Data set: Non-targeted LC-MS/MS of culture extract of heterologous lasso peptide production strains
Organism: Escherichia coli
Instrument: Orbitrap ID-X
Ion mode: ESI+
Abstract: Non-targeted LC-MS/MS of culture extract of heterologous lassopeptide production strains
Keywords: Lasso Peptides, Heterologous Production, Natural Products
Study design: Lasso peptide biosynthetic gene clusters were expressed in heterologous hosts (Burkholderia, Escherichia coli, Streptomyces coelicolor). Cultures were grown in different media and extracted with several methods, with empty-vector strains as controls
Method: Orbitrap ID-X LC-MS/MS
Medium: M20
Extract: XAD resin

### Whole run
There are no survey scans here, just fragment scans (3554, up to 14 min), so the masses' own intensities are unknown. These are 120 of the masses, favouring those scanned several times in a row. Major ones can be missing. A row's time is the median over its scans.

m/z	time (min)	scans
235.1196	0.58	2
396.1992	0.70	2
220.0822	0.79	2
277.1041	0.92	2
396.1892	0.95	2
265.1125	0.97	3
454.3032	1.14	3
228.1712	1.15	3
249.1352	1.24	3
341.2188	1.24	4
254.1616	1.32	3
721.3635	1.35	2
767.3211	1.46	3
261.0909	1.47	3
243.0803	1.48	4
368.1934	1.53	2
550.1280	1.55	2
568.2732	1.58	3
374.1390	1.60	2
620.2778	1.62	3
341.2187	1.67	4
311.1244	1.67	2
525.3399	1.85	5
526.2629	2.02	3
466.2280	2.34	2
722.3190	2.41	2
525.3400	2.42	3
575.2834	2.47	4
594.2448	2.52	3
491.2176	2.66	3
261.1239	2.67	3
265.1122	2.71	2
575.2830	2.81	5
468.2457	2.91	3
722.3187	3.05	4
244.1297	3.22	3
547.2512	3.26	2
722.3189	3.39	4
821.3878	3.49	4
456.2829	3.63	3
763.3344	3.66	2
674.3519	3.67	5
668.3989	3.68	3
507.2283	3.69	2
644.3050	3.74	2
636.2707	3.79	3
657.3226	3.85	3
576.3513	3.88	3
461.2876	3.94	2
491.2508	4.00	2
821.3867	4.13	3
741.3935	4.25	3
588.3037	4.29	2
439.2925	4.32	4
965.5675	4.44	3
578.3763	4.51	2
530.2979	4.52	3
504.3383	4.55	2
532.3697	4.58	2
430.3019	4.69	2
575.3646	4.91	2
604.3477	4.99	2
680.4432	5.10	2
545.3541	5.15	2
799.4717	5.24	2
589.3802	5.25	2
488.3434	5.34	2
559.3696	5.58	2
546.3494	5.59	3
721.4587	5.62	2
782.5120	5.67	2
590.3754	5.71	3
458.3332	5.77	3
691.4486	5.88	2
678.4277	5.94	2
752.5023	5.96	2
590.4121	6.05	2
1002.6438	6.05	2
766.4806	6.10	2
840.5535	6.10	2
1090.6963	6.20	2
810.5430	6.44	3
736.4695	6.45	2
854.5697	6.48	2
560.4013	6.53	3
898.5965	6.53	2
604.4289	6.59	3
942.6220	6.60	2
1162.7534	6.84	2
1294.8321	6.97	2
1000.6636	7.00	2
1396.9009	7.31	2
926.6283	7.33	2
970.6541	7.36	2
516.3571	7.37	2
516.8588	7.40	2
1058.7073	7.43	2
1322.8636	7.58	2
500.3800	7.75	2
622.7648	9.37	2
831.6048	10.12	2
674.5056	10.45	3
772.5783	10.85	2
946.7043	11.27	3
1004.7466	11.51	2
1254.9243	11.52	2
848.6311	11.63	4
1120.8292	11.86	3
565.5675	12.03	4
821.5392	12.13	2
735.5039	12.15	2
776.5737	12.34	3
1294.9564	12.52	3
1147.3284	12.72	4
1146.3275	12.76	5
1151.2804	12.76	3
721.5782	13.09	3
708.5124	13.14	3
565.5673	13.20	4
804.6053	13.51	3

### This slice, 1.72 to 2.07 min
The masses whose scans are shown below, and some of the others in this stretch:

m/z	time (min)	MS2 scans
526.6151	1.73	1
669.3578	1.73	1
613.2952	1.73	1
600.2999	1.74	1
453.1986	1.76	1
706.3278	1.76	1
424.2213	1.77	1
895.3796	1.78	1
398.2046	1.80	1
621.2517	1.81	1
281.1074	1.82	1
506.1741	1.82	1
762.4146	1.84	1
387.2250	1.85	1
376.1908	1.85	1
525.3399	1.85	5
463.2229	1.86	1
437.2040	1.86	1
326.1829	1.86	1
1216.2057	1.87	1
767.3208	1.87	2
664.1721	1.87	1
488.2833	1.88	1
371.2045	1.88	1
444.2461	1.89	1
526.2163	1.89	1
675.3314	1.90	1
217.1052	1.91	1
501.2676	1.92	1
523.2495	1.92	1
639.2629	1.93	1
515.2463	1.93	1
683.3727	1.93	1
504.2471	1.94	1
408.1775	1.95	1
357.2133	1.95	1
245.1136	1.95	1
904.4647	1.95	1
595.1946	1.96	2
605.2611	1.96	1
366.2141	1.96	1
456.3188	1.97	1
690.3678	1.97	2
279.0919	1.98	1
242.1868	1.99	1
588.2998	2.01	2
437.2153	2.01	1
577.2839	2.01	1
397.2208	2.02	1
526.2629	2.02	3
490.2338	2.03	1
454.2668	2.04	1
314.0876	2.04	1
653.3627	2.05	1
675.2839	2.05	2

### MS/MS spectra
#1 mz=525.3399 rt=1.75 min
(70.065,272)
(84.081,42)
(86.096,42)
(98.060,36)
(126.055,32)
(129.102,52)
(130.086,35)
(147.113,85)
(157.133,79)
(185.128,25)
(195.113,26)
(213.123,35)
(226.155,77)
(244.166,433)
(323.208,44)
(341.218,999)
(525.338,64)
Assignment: C25H45N6O6+; most likely C25H44N6O6 as [M+H]+. No structure assigned. Estimated probability 0.99.
Assigned peaks: 70.065 C4H8N+ | 84.081 C5H10N+ | 86.096 C5H12N+ | 129.102 C6H13N2O+ | 147.113 C6H15N2O2+ | 157.133 C8H17N2O+ | 226.155 C11H20N3O2+ | 244.166 C11H22N3O3+ | 323.208 C16H27N4O3+ | 341.218 C16H29N4O4+ (loss of C9H16N2O2) | 525.338 C25H45N6O6+ precursor
Chance of each structure for C25H44N6O6 [M+H]+: CCC(C)C(NC(=O)C(C)N)C(=O)N1CCCC1C(=O)N1CCCC1C(=O)NC(CCCCN)C(=O)O (in silico) (0.15) | CC(C)CC(NC(=O)C(C)N)C(=O)N1CCCC1C(=O)N1CCCC1C(=O)NC(CCCCN)C(=O)O (in silico) (0.09) | not listed (0.76)

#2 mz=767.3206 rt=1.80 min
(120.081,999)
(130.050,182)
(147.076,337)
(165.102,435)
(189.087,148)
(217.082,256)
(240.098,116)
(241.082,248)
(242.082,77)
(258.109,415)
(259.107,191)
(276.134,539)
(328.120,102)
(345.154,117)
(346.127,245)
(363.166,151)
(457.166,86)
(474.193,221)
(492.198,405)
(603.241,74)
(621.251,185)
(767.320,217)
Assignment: C32H47N8O14+; most likely C32H46N8O14 as [M+H]+. No structure assigned. Estimated probability 0.96.
Assigned peaks: 120.081 C8H10N+ | 130.050 C5H8NO3+ | 147.076 C5H11N2O3+ | 165.102 C9H13N2O+ | 189.087 C7H13N2O4+ | 217.082 C8H13N2O5+ | 240.098 C10H14N3O4+ | 241.082 C10H13N2O5+ | 242.082 C14H12NO3+ | 258.109 C10H16N3O5+ | 259.107 C14H15N2O3+ | 276.134 C14H18N3O3+ | 345.154 C16H25O8+ | 346.127 C14H16N7O4+ | 457.166 C16H29N2O13+ | 474.193 C16H32N3O13+ | 492.198 C23H30N3O9+ | 621.251 C27H37N6O11+ (loss of C5H10N2O3) | 767.320 C32H47N8O14+ precursor
Chance of each structure for C32H46N8O14 [M+H]+: NC(=O)CCC(NC(=O)C(CCC(=O)O)NC(=O)C(CCC(=O)O)NC(=O)C(CO)NC(=O)C(CCC(N)=O)NC(=O)C(N)Cc1ccccc1)C(=O)O (0.48) | not listed (0.52)

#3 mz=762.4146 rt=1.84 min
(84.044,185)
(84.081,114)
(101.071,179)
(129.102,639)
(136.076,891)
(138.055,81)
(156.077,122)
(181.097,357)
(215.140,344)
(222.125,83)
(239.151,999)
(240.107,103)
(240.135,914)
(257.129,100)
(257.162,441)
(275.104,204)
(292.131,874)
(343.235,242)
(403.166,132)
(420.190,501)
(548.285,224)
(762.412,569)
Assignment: C35H56N9O10+; most likely C35H55N9O10 as [M+H]+. No structure assigned. Estimated probability 0.90.
Assigned peaks: 84.044 C4H6NO+ | 84.081 C5H10N+ | 101.071 C4H9N2O+ | 129.102 C6H13N2O+ | 136.076 C8H10NO+ | 138.055 C7H8NO2+ | 156.077 C6H10N3O2+ | 181.097 C9H13N2O2+ | 215.140 C10H19N2O3+ | 239.151 C11H19N4O2+ | 240.135 C11H18N3O3+ | 257.129 C15H17N2O2+ | 275.104 C15H11N6+ | 292.131 C15H14N7+ | 762.412 C35H56N9O10+ precursor
Chance of each structure for C35H55N9O10 [M+H]+: CC(C)C(NC(=O)C1CCCN1C(=O)C(CCCCN)NC(=O)C(CCC(N)=O)NC(=O)C(CCC(N)=O)NC(=O)C(N)Cc1ccc(O)cc1)C(=O)O (in silico) (0.21) | not listed (0.79)

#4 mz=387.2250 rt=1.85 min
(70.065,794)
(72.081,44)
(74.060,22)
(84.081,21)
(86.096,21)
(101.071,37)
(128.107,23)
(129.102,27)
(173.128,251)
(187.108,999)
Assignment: C17H31N4O6+; most likely C17H30N4O6 as [M+H]+. No structure assigned. Estimated probability 1.00.
Assigned peaks: 70.065 C4H8N+ | 72.081 C4H10N+ | 173.128 C8H17N2O2+ | 187.108 C8H15N2O3+
Chance of each structure for C17H30N4O6 [M+H]+: CC(NC(=O)C1CCCN1C(=O)C(NC(=O)C(N)C(C)O)C(C)C)C(=O)O (in silico) (0.21) | not listed (0.79)

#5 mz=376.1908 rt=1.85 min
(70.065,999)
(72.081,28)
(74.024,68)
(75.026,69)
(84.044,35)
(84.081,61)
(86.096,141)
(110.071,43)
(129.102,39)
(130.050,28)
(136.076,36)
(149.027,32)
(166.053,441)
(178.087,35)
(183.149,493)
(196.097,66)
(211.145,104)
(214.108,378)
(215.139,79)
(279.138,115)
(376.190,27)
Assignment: C16H30N3O5S+; most likely C16H29N3O5S as [M+H]+. No structure assigned. Estimated probability 0.99.
Assigned peaks: 70.065 C4H8N+ | 74.024 C2H4NO2+ | 75.026 C3H7S+ | 84.081 C5H10N+ | 86.096 C5H12N+ | 110.071 C5H8N3+ | 166.053 C5H12NO3S+ | 183.149 C10H19N2O+ (loss of C6H11NO4S) | 196.097 C10H14NO3+ (loss of C6H16N2O2S) | 211.145 C11H19N2O2+ (loss of C5H11NO3S) | 214.108 C10H16NO4+ (loss of C6H14N2OS) | 215.139 C10H19N2O3+ (loss of C6H11NO2S) | 279.138 C11H23N2O4S+ (loss of C5H7NO) | 376.190 C16H30N3O5S+ precursor

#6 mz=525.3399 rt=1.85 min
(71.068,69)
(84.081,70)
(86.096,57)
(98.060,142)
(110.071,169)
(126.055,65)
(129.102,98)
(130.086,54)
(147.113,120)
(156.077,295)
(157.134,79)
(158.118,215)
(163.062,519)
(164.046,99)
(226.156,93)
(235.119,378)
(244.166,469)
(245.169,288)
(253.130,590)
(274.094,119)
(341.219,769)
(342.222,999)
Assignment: C25H45N6O6+; most likely C25H44N6O6 as [M+H]+. No structure assigned. Estimated probability 0.90.
Assigned peaks: 84.081 C5H10N+ | 86.096 C5H12N+ | 98.060 C5H8NO+ | 110.071 C5H8N3+ | 126.055 C6H8NO2+ | 129.102 C6H13N2O+ | 130.086 C6H12NO2+ | 147.113 C6H15N2O2+ | 156.077 C6H10N3O2+ | 157.134 C8H17N2O+ | 158.118 C8H16NO2+ | 163.062 C7H7N4O+ | 164.046 C7H6N3O2+ | 226.156 C11H20N3O2+ | 235.119 C11H15N4O2+ | 244.166 C11H22N3O3+ | 253.130 C11H17N4O3+ | 274.094 C12H12N5O3+ | 341.219 C16H29N4O4+ (loss of C9H16N2O2)
Chance of each structure for C25H44N6O6 [M+H]+: CCC(C)C(NC(=O)C(C)N)C(=O)N1CCCC1C(=O)N1CCCC1C(=O)NC(CCCCN)C(=O)O (in silico) (0.10) | CC(C)CC(NC(=O)C(C)N)C(=O)N1CCCC1C(=O)N1CCCC1C(=O)NC(CCCCN)C(=O)O (in silico) (0.05) | not listed (0.85)

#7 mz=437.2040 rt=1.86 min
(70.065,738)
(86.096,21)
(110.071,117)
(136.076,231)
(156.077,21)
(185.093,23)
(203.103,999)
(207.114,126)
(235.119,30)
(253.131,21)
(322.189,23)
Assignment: C20H29N4O7+; most likely C20H28N4O7 as [M+H]+. No structure assigned. Estimated probability 0.99.
Assigned peaks: 70.065 C4H8N+ | 110.071 C5H8N3+ | 136.076 C8H10NO+ | 203.103 C8H15N2O4+ | 207.114 C11H15N2O2+
Chance of each structure for C20H28N4O7 [M+H]+: CC(NC(=O)C(N)Cc1ccc(O)cc1)C(=O)N1CCCC1C(=O)NC(CO)C(=O)O (in silico) (0.10) | CC(N)C(=O)NC(Cc1ccc(O)cc1)C(=O)N1CCCC1C(=O)NC(CO)C(=O)O (in silico) (0.06) | not listed (0.84)

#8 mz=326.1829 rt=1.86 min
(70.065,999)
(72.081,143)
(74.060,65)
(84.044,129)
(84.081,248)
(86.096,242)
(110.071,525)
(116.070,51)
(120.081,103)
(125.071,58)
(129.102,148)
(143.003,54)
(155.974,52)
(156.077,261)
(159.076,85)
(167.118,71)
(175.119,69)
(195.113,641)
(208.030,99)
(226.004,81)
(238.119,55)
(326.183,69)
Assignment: Tentative composition C14H24N5O4+. Estimated probability 0.51.
Assigned peaks: 70.065 C4H8N+ | 72.081 C4H10N+ | 74.060 C3H8NO+ | 84.044 C4H6NO+ | 84.081 C5H10N+ | 86.096 C5H12N+ | 110.071 C5H8N3+ | 116.070 C5H10NO2+ | 120.081 C8H10N+ | 125.071 C6H9N2O+ | 129.102 C6H13N2O+ (loss of C8H11N3O3) | 156.077 C6H10N3O2+ (loss of C8H14N2O2) | 159.076 C6H11N2O3+ (loss of C8H13N3O) | 167.118 C9H15N2O+ (loss of C5H9N3O3) | 175.119 C6H15N4O2+ (loss of C8H9NO2) | 195.113 C10H15N2O2+ (loss of C4H9N3O2) | 238.119 C11H16N3O3+ (loss of C3H8N2O) | 326.183 C14H24N5O4+ precursor

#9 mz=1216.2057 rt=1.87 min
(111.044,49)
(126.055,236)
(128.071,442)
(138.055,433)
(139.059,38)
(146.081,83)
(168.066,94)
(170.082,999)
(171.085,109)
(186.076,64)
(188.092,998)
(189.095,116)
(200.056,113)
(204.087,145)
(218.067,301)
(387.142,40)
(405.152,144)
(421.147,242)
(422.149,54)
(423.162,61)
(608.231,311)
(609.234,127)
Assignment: By mass alone: 170.082 C8H12NO3+, 168.066 C8H10NO3+, 146.081 C6H12NO3+, 138.055 C7H8NO2+, 128.071 C6H10NO2+, 126.055 C6H8NO2+.

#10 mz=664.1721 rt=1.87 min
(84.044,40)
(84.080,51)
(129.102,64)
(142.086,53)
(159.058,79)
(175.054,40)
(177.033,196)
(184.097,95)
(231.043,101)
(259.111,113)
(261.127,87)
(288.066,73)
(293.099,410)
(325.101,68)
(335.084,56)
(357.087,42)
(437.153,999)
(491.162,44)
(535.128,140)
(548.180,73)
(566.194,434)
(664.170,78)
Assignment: Losses from the precursor: H3PO4 to 566.194, C5H7NO3 to 535.128. By mass alone: 142.086 C7H12NO2+, 84.080 C5H10N+.

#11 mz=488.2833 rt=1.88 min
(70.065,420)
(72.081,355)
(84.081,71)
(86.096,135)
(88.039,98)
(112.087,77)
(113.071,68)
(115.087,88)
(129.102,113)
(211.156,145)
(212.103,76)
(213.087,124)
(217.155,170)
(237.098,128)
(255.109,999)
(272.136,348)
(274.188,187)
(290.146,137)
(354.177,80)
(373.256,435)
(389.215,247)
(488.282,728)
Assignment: C20H38N7O7+; most likely C20H37N7O7 as [M+H]+. No structure assigned. Estimated probability 1.00.
Assigned peaks: 70.065 C4H8N+ | 72.081 C4H10N+ | 84.081 C5H10N+ | 86.096 C5H12N+ | 88.039 C3H6NO2+ | 112.087 C5H10N3+ | 113.071 C5H9N2O+ | 115.087 C5H11N2O+ | 129.102 C6H13N2O+ | 211.156 C10H19N4O+ | 212.103 C9H14N3O3+ | 213.087 C9H13N2O4+ | 217.155 C10H21N2O3+ | 237.098 C10H13N4O3+ | 255.109 C10H15N4O4+ | 272.136 C10H18N5O4+ | 274.188 C11H24N5O3+ | 290.146 C10H20N5O5+ (loss of C10H18N2O2) | 354.177 C15H24N5O5+ (loss of C5H14N2O2) | 373.256 C16H33N6O4+ (loss of C4H5NO3) | 389.215 C15H29N6O6+ (loss of C5H9NO) | 488.282 C20H38N7O7+ precursor
Chance of each structure for C20H37N7O7 [M+H]+: CC(C)C(NC(=O)C(NC(=O)C(CCCNC(=N)N)NC(=O)C(N)CC(=O)O)C(C)C)C(=O)O (in silico) (0.10) | not listed (0.90)

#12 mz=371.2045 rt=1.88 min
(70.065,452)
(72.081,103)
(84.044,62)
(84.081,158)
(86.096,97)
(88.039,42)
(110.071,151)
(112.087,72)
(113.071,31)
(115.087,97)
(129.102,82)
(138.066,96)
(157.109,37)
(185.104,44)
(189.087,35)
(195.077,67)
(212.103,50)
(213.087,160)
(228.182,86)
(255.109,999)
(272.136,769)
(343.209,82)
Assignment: [M+H-H2O]+ of C15H28N6O6; a weak lead is Asp-Arg-Val, CC(C)C(NC(=O)C(CCCN=C(N)N)NC(=O)C(N)CC(=O)O)C(=O)O or something close to it. Estimated probability 0.50.
Assigned peaks: 70.065 C4H8N+ | 72.081 C4H10N+ | 84.044 C4H6NO+ | 84.081 C5H10N+ | 86.096 C5H12N+ | 88.039 C3H6NO2+ | 110.071 C5H8N3+ | 112.087 C5H10N3+ | 115.087 C5H11N2O+ | 129.102 C6H13N2O+ | 138.066 C6H8N3O+ | 185.104 C7H13N4O2+ (loss of C8H14N2O3) | 195.077 C9H11N2O3+ (loss of C6H16N4O2) | 212.103 C9H14N3O3+ (loss of C6H13N3O2) | 213.087 C9H13N2O4+ (loss of C6H14N4O) | 228.182 C10H22N5O+ (loss of C5H5NO4) | 255.109 C10H15N4O4+ (loss of C5H12N2O) | 272.136 C10H18N5O4+ (loss of C5H9NO) | 343.209 C14H27N6O4+ (loss of CO)
Chance of each structure for C15H28N6O6 [M+H-H2O]+: Asp-Arg-Val, CC(C)C(NC(=O)C(CCCN=C(N)N)NC(=O)C(N)CC(=O)O)C(=O)O (0.10) | not listed (0.90)

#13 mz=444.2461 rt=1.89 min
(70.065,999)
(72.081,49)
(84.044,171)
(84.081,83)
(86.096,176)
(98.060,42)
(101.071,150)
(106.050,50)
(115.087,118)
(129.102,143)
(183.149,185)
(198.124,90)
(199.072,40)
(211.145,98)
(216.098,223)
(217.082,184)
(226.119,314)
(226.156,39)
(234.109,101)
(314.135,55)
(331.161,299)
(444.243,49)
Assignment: C19H34N5O7+; most likely C19H33N5O7 as [M+H]+. No structure assigned. Estimated probability 1.00. Class: Polypeptides.
Assigned peaks: 70.065 C4H8N+ | 72.081 C4H10N+ | 84.044 C4H6NO+ | 84.081 C5H10N+ | 86.096 C5H12N+ | 98.060 C5H8NO+ | 101.071 C4H9N2O+ | 106.050 C3H8NO3+ | 115.087 C5H11N2O+ | 129.102 C6H13N2O+ | 183.149 C10H19N2O+ | 198.124 C9H16N3O2+ | 211.145 C11H19N2O2+ | 216.098 C8H14N3O4+ | 217.082 C8H13N2O5+ | 226.119 C10H16N3O3+ | 234.109 C8H16N3O5+ | 314.135 C13H20N3O6+ (loss of C6H14N2O) | 331.161 C13H23N4O6+ (loss of C6H11NO) | 444.243 C19H34N5O7+ precursor

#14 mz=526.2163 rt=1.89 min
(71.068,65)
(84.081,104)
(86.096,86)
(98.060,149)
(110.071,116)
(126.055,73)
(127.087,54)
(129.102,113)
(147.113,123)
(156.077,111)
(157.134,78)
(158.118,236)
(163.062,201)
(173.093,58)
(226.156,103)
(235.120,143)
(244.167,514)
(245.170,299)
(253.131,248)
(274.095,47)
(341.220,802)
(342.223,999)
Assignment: By mass alone: 173.093 C7H13N2O3+, 158.118 C8H16NO2+, 157.134 C8H17N2O+, 156.077 C6H10N3O2+, 147.113 C6H15N2O2+, 129.102 C6H13N2O+, 127.087 C6H11N2O+, 126.055 C6H8NO2+, 110.071 C5H8N3+, 98.060 C5H8NO+, 86.096 C5H12N+, 84.081 C5H10N+.

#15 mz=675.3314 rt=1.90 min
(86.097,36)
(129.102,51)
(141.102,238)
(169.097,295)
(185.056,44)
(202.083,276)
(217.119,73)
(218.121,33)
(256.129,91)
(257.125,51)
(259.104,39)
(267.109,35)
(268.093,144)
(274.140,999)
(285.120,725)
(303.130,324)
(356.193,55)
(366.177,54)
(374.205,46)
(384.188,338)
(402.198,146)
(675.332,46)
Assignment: C27H47N8O12+; most likely C27H46N8O12 as [M+H]+. No structure assigned. Estimated probability 0.85.
Assigned peaks: 129.102 C6H13N2O+ | 141.102 C7H13N2O+ | 169.097 C8H13N2O2+ | 185.056 C7H9N2O4+ | 202.083 C7H12N3O4+ | 256.129 C11H18N3O4+ | 257.125 C10H17N4O4+ | 268.093 C11H14N3O5+ | 356.193 C15H26N5O5+ | 675.332 C27H47N8O12+ precursor

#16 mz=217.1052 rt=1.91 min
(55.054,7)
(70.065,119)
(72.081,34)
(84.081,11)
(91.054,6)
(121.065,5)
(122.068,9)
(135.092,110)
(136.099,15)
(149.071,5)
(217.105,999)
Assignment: By mass alone: 135.092 C8H11N2+, 91.054 C7H7+, 84.081 C5H10N+, 72.081 C4H10N+, 70.065 C4H8N+, 55.054 C4H7+. Possible markers: 70.065 (proline immonium).

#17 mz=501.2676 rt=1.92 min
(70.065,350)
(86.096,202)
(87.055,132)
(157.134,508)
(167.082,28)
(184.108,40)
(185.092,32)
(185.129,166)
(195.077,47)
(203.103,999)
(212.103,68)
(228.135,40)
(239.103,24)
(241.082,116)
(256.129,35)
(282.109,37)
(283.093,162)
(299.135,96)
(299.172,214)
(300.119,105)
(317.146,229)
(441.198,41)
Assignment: C21H37N6O8+; most likely C21H36N6O8 as [M+H]+. No structure assigned. Estimated probability 0.99.
Assigned peaks: 70.065 C4H8N+ | 86.096 C5H12N+ | 87.055 C3H7N2O+ | 157.134 C8H17N2O+ | 184.108 C8H14N3O2+ | 185.129 C9H17N2O2+ | 195.077 C9H11N2O3+ | 203.103 C8H15N2O4+ | 212.103 C9H14N3O3+ | 241.082 C10H13N2O5+ | 283.093 C12H15N2O6+ | 299.135 C12H19N4O5+ | 299.172 C13H23N4O4+ | 300.119 C12H18N3O6+ | 317.146 C12H21N4O6+ (loss of C9H16N2O2) | 441.198 C19H29N4O8+ (loss of C2H8N2)
Chance of each structure for C21H36N6O8 [M+H]+: CC(C)CC(NC(=O)C(C)N)C(=O)NC(CC(N)=O)C(=O)N1CCCC1C(=O)NC(CO)C(=O)O (in silico) (0.16) | CC(C)CC(NC(=O)C(C)N)C(=O)NC(CC(N)=O)C(=O)NC(CO)C(=O)N1CCCC1C(=O)O (0.03) | not listed (0.81)

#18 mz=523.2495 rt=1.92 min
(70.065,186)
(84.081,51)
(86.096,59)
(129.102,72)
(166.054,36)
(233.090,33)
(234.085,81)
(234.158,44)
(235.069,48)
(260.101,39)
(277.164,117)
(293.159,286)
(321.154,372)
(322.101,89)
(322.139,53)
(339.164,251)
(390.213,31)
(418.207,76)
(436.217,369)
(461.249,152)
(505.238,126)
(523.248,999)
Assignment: Appears at about the same time as scan 17, and together they fit one molecule, C21H36N6O8, as [M+H]+ there and [M+Na]+ here. That would make the ion C21H36N6NaO8+.
Assigned peaks: 70.065 C4H8N+ | 84.081 C5H10N+ | 86.096 C5H12N+ | 129.102 C6H13N2O+ | 233.090 C10H14N2NaO3+ | 234.085 C9H13N3NaO3+ | 234.158 C11H21N3NaO+ | 260.101 C11H15N3NaO3+ | 322.101 C12H17N3NaO6+ | 339.164 C13H24N4NaO5+ (loss of C8H12N2O3) | 436.217 C18H31N5NaO6+ (loss of C3H5NO2) | 461.249 C20H34N6NaO5+ (loss of CH2O3) | 505.238 C21H34N6NaO7+ (loss of H2O) | 523.248 C21H36N6NaO8+ precursor

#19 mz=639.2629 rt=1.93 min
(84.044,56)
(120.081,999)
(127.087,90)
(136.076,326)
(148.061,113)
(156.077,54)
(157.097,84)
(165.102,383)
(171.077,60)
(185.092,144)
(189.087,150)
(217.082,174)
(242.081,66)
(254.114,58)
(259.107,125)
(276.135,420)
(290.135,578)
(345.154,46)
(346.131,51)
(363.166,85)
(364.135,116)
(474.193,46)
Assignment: By mass alone: 171.077 C7H11N2O3+, 165.102 C9H13N2O+, 157.097 C7H13N2O2+, 156.077 C6H10N3O2+, 148.061 C5H10NO4+, 136.076 C8H10NO+, 127.087 C6H11N2O+, 120.081 C8H10N+, 84.044 C4H6NO+. Possible markers: 136.076 (tyrosine immonium), 120.081 (phenylalanine immonium).

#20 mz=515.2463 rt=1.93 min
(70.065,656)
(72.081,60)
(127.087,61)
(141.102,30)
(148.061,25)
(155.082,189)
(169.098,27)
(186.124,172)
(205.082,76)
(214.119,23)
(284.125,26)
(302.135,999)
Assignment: C21H35N6O9+; most likely C21H34N6O9 as [M+H]+. No structure assigned. Estimated probability 1.00. Class: Carboxylic acids and derivatives.
Assigned peaks: 70.065 C4H8N+ | 72.081 C4H10N+ | 127.087 C6H11N2O+ | 155.082 C7H11N2O2+ | 186.124 C8H16N3O2+ | 205.082 C7H13N2O5+ | 302.135 C12H20N3O6+
Chance of each structure for C21H34N6O9 [M+H]+: CC(C)C(NC(=O)C(N)CC(N)=O)C(=O)N1CCCC1C(=O)NCC(=O)NC(CCC(=O)O)C(=O)O (in silico) (0.21) | not listed (0.79)

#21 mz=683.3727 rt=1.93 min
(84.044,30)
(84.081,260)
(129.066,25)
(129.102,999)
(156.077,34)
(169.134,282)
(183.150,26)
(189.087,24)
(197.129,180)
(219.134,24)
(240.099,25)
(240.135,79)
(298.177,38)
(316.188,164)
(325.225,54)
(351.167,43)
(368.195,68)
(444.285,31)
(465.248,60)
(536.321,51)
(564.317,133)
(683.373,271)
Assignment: C30H51N8O10+; most likely C30H50N8O10 as [M+H]+. No structure assigned. Estimated probability 0.91.
Assigned peaks: 84.081 C5H10N+ | 129.102 C6H13N2O+ | 169.134 C9H17N2O+ | 197.129 C10H17N2O2+ | 240.135 C11H18N3O3+ | 316.188 C15H22N7O+ | 325.225 C16H29N4O3+ | 683.373 C30H51N8O10+ precursor
Chance of each structure for C30H50N8O10 [M+H]+: CC(C)C(NC(=O)C1CCCN1C(=O)C(CCCCN)NC(=O)C(CCC(N)=O)NC(=O)C1CCC(=O)N1)C(=O)NC(C(=O)O)C(C)O (in silico) (0.15) | not listed (0.85)

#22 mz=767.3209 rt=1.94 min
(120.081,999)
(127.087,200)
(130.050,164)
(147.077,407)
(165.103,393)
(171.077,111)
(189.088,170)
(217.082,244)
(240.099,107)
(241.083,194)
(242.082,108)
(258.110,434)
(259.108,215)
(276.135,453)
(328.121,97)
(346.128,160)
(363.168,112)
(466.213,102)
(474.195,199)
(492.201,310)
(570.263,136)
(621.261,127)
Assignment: C32H47N8O14+; most likely C32H46N8O14 as [M+H]+. No structure assigned. Estimated probability 0.93.
Assigned peaks: 120.081 C8H10N+ | 127.087 C6H11N2O+ | 130.050 C5H8NO3+ | 147.077 C5H11N2O3+ | 165.103 C9H13N2O+ | 171.077 C7H11N2O3+ | 242.082 C14H12NO3+ | 259.108 C14H15N2O3+ | 276.135 C14H18N3O3+ | 328.121 C7H18N7O8+ | 346.128 C18H20NO6+ | 363.168 C18H19N8O+
Chance of each structure for C32H46N8O14 [M+H]+: NC(=O)CCC(NC(=O)C(CCC(=O)O)NC(=O)C(CCC(=O)O)NC(=O)C(CO)NC(=O)C(CCC(N)=O)NC(=O)C(N)Cc1ccccc1)C(=O)O (0.48) | not listed (0.52)

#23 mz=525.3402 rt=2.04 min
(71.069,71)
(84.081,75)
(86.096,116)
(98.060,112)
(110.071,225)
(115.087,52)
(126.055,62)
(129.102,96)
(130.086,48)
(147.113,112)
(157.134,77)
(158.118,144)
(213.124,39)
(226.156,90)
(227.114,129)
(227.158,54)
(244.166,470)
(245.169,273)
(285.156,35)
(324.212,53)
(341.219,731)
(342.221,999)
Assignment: C25H45N6O6+; most likely C25H44N6O6 as [M+H]+. No structure assigned. Estimated probability 0.95.
Assigned peaks: 84.081 C5H10N+ | 86.096 C5H12N+ | 98.060 C5H8NO+ | 110.071 C5H8N3+ | 115.087 C5H11N2O+ | 126.055 C6H8NO2+ | 129.102 C6H13N2O+ | 130.086 C6H12NO2+ | 147.113 C6H15N2O2+ | 157.134 C8H17N2O+ | 158.118 C8H16NO2+ | 226.156 C11H20N3O2+ | 227.114 C9H15N4O3+ | 244.166 C11H22N3O3+ | 341.219 C16H29N4O4+ (loss of C9H16N2O2)
Chance of each structure for C25H44N6O6 [M+H]+: CCC(C)C(NC(=O)C(C)N)C(=O)N1CCCC1C(=O)N1CCCC1C(=O)NC(CCCCN)C(=O)O (in silico) (0.10) | CC(C)CC(NC(=O)C(C)N)C(=O)N1CCCC1C(=O)N1CCCC1C(=O)NC(CCCCN)C(=O)O (in silico) (0.05) | not listed (0.85)

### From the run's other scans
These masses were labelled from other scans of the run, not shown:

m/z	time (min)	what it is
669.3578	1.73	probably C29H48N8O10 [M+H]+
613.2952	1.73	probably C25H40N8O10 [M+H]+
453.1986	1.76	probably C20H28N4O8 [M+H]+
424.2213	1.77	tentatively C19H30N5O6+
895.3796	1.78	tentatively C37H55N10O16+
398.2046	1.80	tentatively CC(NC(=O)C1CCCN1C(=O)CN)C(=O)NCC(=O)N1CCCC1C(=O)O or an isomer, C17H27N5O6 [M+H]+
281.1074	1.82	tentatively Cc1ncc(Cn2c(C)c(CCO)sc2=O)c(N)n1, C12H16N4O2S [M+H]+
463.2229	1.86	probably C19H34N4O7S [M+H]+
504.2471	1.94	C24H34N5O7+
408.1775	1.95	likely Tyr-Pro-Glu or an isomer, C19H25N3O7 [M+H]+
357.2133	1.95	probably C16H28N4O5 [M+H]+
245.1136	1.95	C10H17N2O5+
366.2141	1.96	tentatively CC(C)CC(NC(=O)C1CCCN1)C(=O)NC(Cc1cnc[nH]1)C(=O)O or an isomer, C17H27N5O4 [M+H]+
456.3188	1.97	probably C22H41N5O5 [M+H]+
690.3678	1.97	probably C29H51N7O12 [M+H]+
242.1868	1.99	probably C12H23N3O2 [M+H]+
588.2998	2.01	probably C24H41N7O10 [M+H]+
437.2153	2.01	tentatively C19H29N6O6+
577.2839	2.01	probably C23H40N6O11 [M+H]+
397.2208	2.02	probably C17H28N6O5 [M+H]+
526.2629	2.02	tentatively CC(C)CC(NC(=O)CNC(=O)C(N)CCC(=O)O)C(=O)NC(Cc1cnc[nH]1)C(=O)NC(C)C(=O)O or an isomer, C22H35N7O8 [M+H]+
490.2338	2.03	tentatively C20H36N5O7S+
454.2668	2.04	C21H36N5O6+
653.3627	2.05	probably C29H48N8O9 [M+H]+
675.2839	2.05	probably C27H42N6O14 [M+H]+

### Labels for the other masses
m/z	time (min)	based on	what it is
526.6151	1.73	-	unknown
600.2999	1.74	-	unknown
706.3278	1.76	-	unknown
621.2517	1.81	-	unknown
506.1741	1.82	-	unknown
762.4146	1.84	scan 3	probably C35H55N9O10 [M+H]+
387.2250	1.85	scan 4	probably C17H30N4O6 [M+H]+
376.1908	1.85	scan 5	probably C16H29N3O5S [M+H]+
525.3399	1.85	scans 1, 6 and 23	probably C25H44N6O6 [M+H]+
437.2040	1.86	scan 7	probably C20H28N4O7 [M+H]+
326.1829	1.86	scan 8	tentatively C14H24N5O4+
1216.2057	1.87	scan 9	unknown
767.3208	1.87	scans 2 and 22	probably C32H46N8O14 [M+H]+
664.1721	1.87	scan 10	unknown
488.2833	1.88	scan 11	probably C20H37N7O7 [M+H]+
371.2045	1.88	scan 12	tentatively Asp-Arg-Val or an isomer, C15H28N6O6 [M+H-H2O]+
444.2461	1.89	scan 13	probably C19H33N5O7 [M+H]+
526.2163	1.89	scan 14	unknown
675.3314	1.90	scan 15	probably C27H46N8O12 [M+H]+
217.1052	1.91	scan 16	unknown
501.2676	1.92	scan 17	probably C21H36N6O8 [M+H]+
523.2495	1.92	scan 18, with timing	probably [M+Na]+ of the molecule that gives 501.2676 (C21H36N6O8)
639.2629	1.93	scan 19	unknown
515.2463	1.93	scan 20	probably C21H34N6O9 [M+H]+
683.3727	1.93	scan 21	probably C30H50N8O10 [M+H]+
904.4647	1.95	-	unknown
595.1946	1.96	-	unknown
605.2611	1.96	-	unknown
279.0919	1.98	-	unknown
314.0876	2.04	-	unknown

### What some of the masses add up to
- At 1.92 min, 2 masses probably come from one molecule, C21H36N6O8: 501.2676 [M+H]+ and 523.2495 [M+Na]+.